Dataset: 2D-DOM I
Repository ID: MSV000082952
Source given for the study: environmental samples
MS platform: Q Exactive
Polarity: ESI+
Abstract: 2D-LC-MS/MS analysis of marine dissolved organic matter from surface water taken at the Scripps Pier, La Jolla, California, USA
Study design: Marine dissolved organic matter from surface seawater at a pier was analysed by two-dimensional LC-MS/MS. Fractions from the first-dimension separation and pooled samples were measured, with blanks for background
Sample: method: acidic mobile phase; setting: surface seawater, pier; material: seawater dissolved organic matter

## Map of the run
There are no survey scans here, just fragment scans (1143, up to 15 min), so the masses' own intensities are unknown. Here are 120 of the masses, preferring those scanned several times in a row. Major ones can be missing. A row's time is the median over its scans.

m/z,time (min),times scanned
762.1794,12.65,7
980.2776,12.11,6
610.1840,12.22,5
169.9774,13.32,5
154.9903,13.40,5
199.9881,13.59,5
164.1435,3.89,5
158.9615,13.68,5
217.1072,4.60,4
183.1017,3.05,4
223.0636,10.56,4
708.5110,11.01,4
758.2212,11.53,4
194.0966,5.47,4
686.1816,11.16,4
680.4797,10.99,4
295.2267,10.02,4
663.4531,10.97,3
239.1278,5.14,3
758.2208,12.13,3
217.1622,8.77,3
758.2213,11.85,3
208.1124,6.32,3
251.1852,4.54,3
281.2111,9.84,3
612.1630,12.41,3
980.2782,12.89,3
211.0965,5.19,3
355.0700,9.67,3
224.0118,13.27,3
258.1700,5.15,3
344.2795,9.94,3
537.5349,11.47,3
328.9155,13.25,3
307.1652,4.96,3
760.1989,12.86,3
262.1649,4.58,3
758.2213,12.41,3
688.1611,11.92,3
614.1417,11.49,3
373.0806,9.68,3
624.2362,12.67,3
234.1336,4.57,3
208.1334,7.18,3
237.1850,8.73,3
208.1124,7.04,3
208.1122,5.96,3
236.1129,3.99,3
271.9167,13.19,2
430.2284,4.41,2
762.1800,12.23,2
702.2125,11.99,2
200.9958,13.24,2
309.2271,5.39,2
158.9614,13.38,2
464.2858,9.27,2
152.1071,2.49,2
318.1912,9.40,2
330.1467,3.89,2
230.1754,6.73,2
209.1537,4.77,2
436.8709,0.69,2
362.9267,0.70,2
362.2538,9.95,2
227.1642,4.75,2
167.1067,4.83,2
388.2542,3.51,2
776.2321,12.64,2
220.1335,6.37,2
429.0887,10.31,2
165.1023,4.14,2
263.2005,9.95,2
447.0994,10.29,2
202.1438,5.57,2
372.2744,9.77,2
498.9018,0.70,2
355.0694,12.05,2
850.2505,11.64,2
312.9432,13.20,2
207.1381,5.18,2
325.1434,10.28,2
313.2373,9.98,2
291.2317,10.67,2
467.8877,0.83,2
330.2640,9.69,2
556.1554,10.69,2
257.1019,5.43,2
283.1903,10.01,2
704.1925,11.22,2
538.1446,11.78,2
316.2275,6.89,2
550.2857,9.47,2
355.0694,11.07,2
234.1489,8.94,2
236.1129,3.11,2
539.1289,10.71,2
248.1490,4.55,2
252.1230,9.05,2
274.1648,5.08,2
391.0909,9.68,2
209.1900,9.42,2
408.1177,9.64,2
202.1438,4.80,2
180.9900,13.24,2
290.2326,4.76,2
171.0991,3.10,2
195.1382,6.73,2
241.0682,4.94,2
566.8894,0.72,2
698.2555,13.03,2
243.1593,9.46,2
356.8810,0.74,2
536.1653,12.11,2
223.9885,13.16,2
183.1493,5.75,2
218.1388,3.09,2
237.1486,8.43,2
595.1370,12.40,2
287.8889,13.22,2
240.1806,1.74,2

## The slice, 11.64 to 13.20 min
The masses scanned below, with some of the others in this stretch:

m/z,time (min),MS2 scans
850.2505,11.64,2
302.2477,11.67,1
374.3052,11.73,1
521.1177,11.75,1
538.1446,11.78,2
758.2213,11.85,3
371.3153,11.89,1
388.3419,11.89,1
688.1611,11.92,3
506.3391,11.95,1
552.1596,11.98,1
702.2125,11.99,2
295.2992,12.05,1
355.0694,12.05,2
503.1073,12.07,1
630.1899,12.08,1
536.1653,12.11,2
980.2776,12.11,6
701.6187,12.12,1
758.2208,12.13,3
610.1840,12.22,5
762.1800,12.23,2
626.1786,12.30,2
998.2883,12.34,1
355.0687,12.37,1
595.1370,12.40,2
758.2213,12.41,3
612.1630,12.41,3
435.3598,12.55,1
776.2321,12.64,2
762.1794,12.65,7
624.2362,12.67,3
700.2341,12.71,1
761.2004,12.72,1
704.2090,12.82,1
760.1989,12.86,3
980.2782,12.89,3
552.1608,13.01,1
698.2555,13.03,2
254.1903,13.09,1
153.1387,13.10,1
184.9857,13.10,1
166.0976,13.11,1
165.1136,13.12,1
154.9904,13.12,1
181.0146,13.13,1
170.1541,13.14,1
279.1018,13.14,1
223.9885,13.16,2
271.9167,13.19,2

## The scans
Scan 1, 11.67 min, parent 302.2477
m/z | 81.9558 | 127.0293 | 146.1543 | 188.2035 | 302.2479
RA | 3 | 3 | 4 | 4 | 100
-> Ion formula probably C20H32NO+.

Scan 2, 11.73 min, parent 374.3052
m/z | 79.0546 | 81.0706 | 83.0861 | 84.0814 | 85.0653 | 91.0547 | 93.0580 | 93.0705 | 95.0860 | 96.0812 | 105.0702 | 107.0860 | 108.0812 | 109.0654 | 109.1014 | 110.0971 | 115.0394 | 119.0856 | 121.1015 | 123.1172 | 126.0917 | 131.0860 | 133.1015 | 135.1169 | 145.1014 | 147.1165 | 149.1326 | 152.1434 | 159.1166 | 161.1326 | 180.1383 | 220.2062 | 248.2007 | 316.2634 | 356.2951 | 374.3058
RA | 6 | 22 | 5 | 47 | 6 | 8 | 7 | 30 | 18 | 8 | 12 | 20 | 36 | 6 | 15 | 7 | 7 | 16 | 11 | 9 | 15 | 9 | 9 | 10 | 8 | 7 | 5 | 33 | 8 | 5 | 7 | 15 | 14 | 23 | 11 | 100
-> Ion formula C24H40NO2+; adduct and structure open. Estimated probability 0.98.
Fragment ions:
  79.0546 = C6H7+
  81.0706 = C6H9+
  83.0861 = C6H11+
  84.0814 = C5H10N+
  85.0653 = C5H9O+
  91.0547 = C7H7+
  93.0580 = C6H7N+•
  93.0705 = C7H9+
  95.0860 = C7H11+
  96.0812 = C6H10N+
  105.0702 = C8H9+
  107.0860 = C8H11+
  108.0812 = C7H10N+
  109.0654 = C7H9O+
  109.1014 = C8H13+
  110.0971 = C7H12N+
  119.0856 = C9H11+
  121.1015 = C9H13+
  123.1172 = C9H15+
  126.0917 = C7H12NO+
  131.0860 = C10H11+
  133.1015 = C10H13+
  135.1169 = C10H15+
  145.1014 = C11H13+
  147.1165 = C11H15+
  149.1326 = C11H17+
  152.1434 = C10H18N+
  159.1166 = C12H15+
  161.1326 = C12H17+
  180.1383 = C11H18NO+
  220.2062 = C15H26N+
  248.2007 = C16H26NO+
  316.2634 = C21H34NO+ loss of C3H6O
  356.2951 = C24H38NO+ loss of H2O
  374.3058 = C24H40NO2+ precursor

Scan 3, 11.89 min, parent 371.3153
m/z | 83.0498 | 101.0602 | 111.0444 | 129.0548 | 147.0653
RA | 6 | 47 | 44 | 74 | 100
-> [M+H]+ of C22H42O4, probably Di(2-ethylhexyl) adipate, CCCCC(CC)COC(=O)CCCCC(=O)OCC(CC)CCCC. Estimated probability 0.71.
Ranked candidates for C22H42O4 [M+H]+:
  0.71 Di(2-ethylhexyl) adipate, CCCCC(CC)COC(=O)CCCCC(=O)OCC(CC)CCCC
  0.05 bis(2,2,4-trimethylpentyl) hexanedioate, CC(C)CC(C)(C)COC(=O)CCCCC(=O)OCC(C)(C)CC(C)C
  0.04 Dioctyl adipate, CCCCCCCCOC(=O)CCCCC(=O)OCCCCCCCC
  0.20 other
Fragment ions:
  83.0498 = C5H7O+
  101.0602 = C5H9O2+
  111.0444 = C6H7O2+
  129.0548 = C6H9O3+
  147.0653 = C6H11O4+

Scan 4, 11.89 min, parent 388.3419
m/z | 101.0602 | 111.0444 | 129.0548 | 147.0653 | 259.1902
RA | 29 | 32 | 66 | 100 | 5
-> Elutes with scan 3, and together they fit one molecule, C22H42O4, as [M+H]+ there and [M+NH4]+ here. So this ion is probably C22H46NO4+.
Fragment ions:
  101.0602 = C5H9O2+
  111.0444 = C6H7O2+
  129.0548 = C6H9O3+
  147.0653 = C6H11O4+
  259.1902 = C14H27O4+

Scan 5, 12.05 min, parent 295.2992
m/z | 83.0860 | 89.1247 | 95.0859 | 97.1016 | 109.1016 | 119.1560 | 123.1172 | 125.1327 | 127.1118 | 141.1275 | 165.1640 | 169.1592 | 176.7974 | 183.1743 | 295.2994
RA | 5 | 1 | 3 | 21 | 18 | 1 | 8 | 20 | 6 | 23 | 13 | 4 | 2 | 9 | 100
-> Ion formula C20H39O+; adduct and structure open. Estimated probability 0.92.
Fragment ions:
  83.0860 = C6H11+
  95.0859 = C7H11+
  97.1016 = C7H13+
  109.1016 = C8H13+
  123.1172 = C9H15+
  125.1327 = C9H17+
  127.1118 = C8H15O+
  141.1275 = C9H17O+
  165.1640 = C12H21+
  169.1592 = C11H21O+
  183.1743 = C12H23O+
  295.2994 = C20H39O+ precursor

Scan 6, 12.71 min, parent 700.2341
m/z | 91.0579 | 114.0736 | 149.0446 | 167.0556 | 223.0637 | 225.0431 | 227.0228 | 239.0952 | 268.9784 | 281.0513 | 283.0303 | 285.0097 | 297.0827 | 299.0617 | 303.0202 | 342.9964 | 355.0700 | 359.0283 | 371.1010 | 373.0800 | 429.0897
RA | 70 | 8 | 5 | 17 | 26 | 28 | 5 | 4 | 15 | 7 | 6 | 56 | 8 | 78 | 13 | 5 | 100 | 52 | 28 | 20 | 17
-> Likely siloxane background ion. Estimated probability 0.95.

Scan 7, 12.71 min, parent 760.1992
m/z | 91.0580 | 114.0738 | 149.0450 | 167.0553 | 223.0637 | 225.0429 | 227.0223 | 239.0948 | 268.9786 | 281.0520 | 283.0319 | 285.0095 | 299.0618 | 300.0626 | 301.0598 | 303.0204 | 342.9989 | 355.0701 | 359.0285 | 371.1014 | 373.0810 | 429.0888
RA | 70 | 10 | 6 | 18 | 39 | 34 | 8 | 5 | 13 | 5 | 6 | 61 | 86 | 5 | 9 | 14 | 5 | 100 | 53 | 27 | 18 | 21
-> Likely siloxane background ion. Estimated probability 0.95.

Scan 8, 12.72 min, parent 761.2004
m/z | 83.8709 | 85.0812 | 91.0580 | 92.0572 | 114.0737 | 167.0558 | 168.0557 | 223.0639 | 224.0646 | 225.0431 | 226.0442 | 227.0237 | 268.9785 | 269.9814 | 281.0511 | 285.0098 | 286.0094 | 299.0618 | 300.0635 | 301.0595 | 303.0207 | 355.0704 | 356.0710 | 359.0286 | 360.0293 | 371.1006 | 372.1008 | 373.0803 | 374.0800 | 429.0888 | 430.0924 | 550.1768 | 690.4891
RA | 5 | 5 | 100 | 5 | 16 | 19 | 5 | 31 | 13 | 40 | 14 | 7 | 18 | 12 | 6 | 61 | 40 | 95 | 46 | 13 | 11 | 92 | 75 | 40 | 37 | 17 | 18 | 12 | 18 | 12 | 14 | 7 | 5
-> Likely siloxane background ion. Estimated probability 0.95.

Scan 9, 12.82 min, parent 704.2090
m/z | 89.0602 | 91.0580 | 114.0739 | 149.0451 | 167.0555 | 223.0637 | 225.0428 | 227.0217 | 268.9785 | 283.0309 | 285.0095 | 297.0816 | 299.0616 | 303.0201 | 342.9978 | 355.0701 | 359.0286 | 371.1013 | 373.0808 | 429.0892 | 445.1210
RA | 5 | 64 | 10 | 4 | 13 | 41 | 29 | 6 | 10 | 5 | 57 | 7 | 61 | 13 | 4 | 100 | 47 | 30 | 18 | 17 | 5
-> Likely siloxane background ion. Estimated probability 0.95.

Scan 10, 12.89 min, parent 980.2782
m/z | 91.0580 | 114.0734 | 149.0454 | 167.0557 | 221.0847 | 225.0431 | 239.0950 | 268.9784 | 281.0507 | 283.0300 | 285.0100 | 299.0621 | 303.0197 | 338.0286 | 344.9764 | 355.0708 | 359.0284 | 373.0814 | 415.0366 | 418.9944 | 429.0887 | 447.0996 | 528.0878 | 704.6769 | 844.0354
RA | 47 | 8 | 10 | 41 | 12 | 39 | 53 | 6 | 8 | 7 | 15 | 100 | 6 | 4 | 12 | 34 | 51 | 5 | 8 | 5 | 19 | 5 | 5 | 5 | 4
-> Likely siloxane background ion. Estimated probability 0.95.

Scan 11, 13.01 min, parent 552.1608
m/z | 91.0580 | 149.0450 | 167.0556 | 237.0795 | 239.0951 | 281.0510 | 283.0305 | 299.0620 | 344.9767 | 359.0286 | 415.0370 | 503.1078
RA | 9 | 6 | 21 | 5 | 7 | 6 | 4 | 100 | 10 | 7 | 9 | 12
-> Likely siloxane background ion. Estimated probability 0.95.

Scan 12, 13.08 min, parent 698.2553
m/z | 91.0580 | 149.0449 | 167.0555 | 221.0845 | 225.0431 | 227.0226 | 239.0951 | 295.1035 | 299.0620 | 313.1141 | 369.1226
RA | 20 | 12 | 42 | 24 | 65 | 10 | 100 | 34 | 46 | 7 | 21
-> Likely siloxane background ion. Estimated probability 0.95.

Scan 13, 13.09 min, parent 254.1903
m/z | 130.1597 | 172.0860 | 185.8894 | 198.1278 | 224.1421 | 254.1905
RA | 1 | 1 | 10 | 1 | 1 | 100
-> Ion formula probably C18H24N+.

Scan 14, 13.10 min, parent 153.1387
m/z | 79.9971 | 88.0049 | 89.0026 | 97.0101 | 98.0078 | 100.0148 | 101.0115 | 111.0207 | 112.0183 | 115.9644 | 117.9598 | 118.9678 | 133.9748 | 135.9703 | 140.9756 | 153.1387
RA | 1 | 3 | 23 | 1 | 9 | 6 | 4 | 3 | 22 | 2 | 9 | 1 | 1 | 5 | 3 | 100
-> Ion formula probably C9H17N2+. This ion alone may not settle the call.

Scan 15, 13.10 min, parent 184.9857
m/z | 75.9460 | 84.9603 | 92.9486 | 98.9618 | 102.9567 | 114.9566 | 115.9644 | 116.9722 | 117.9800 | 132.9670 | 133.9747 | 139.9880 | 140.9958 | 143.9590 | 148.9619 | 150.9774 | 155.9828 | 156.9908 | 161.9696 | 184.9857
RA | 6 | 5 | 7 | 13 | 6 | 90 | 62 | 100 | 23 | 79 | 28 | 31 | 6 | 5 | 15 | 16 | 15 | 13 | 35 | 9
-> Likely inorganic or metal-containing ion. Estimated probability 0.80.

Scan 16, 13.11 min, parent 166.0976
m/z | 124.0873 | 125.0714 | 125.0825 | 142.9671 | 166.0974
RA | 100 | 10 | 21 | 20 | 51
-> Likely formula C8H11N3O ([M+H]+, ion C8H12N3O+). Estimated probability 0.87.
Ranked candidates for C8H11N3O [M+H]+:
  0.09 N-(2,5-dimethylpyrimidin-4-yl)acetamide, CC(=O)Nc1nc(C)ncc1C (in silico)
  0.04 CC(=O)Nc1cnc(C)nc1C (in silico)
  0.04 CC(=O)Nc1nc(C)cnc1C (in silico)
  0.83 other
Fragment ions:
  124.0873 = C6H10N3+ loss of C2H2O
  125.0714 = C6H9N2O+ loss of C2H3N
  166.0974 = C8H12N3O+ precursor

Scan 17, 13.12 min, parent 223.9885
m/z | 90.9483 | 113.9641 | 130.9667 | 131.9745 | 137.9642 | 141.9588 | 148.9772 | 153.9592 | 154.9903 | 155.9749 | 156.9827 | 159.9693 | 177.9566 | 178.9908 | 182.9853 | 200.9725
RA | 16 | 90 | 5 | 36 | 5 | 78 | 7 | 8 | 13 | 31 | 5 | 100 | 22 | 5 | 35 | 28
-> Likely inorganic or metal-containing ion. Estimated probability 0.80.

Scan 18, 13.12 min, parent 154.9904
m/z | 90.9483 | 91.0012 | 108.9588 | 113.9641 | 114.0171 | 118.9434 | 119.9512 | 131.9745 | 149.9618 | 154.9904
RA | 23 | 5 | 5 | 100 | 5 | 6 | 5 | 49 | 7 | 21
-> Likely inorganic or metal-containing ion. Estimated probability 0.80.

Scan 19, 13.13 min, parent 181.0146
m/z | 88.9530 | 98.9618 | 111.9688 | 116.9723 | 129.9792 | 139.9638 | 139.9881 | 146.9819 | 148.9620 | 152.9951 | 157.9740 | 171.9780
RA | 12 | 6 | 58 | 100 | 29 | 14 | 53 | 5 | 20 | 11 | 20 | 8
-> Likely inorganic or metal-containing ion. Estimated probability 0.80.

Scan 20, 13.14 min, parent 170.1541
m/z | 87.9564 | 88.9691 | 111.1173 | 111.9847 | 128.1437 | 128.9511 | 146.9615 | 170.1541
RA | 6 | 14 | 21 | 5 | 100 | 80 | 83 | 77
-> Ion formula probably C10H20NO+.

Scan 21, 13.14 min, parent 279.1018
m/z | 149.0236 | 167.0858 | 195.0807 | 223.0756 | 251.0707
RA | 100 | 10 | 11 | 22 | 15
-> Ion formula C18H15O3+; adduct and structure open. Estimated probability 0.95.
Fragment ions:
  149.0236 = C8H5O3+
  167.0858 = C13H11+
  195.0807 = C14H11O+ loss of C4H4O2
  223.0756 = C15H11O2+ loss of C3H4O
  251.0707 = C16H11O3+ loss of C2H4

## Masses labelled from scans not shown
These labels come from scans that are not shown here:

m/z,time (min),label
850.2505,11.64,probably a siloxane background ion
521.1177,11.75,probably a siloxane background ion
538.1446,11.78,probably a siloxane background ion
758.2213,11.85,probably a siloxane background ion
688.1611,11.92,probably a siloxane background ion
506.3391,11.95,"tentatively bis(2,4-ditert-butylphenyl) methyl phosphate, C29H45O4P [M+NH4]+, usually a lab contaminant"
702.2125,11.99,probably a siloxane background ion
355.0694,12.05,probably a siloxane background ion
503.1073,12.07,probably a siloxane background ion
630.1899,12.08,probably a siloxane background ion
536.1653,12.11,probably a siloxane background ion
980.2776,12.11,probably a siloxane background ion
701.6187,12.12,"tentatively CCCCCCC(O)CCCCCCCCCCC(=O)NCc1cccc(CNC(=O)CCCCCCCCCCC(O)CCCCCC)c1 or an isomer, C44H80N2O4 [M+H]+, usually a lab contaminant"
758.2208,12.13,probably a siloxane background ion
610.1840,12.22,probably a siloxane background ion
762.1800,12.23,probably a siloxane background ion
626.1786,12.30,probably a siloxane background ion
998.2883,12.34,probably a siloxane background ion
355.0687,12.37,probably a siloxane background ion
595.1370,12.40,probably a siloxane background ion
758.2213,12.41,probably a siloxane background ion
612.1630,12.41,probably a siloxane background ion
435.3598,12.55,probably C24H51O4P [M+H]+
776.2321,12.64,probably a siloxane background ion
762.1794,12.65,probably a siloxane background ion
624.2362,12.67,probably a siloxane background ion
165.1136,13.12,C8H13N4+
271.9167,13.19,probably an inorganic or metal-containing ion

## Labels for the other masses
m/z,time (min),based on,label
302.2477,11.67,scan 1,tentatively C20H32NO+
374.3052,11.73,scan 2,C24H40NO2+
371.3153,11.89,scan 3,"likely Di(2-ethylhexyl) adipate, C22H42O4 [M+H]+, usually a lab contaminant"
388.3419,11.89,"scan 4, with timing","probably [M+NH4]+ of the molecule that gives 371.3153 (likely Di(2-ethylhexyl) adipate), usually a lab contaminant"
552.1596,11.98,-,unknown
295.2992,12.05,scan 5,C20H39O+
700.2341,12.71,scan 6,probably a siloxane background ion
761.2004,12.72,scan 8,probably a siloxane background ion
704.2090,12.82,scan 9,probably a siloxane background ion
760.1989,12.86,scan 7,probably a siloxane background ion
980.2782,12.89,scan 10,probably a siloxane background ion
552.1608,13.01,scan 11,probably a siloxane background ion
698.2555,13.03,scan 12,probably a siloxane background ion
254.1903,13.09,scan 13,tentatively C18H24N+
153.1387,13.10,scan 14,tentatively C9H17N2+
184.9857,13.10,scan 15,probably an inorganic or metal-containing ion
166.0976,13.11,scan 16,probably C8H11N3O [M+H]+
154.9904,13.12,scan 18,probably an inorganic or metal-containing ion
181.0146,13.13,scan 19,probably an inorganic or metal-containing ion
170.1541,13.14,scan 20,tentatively C10H20NO+
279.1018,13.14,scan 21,C18H15O3+
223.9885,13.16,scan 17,probably an inorganic or metal-containing ion

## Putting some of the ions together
- At 11.89 min, 2 masses probably come from one molecule, likely Di(2-ethylhexyl) adipate (C22H42O4), usually a lab contaminant: 371.3153 [M+H]+ and 388.3419 [M+NH4]+.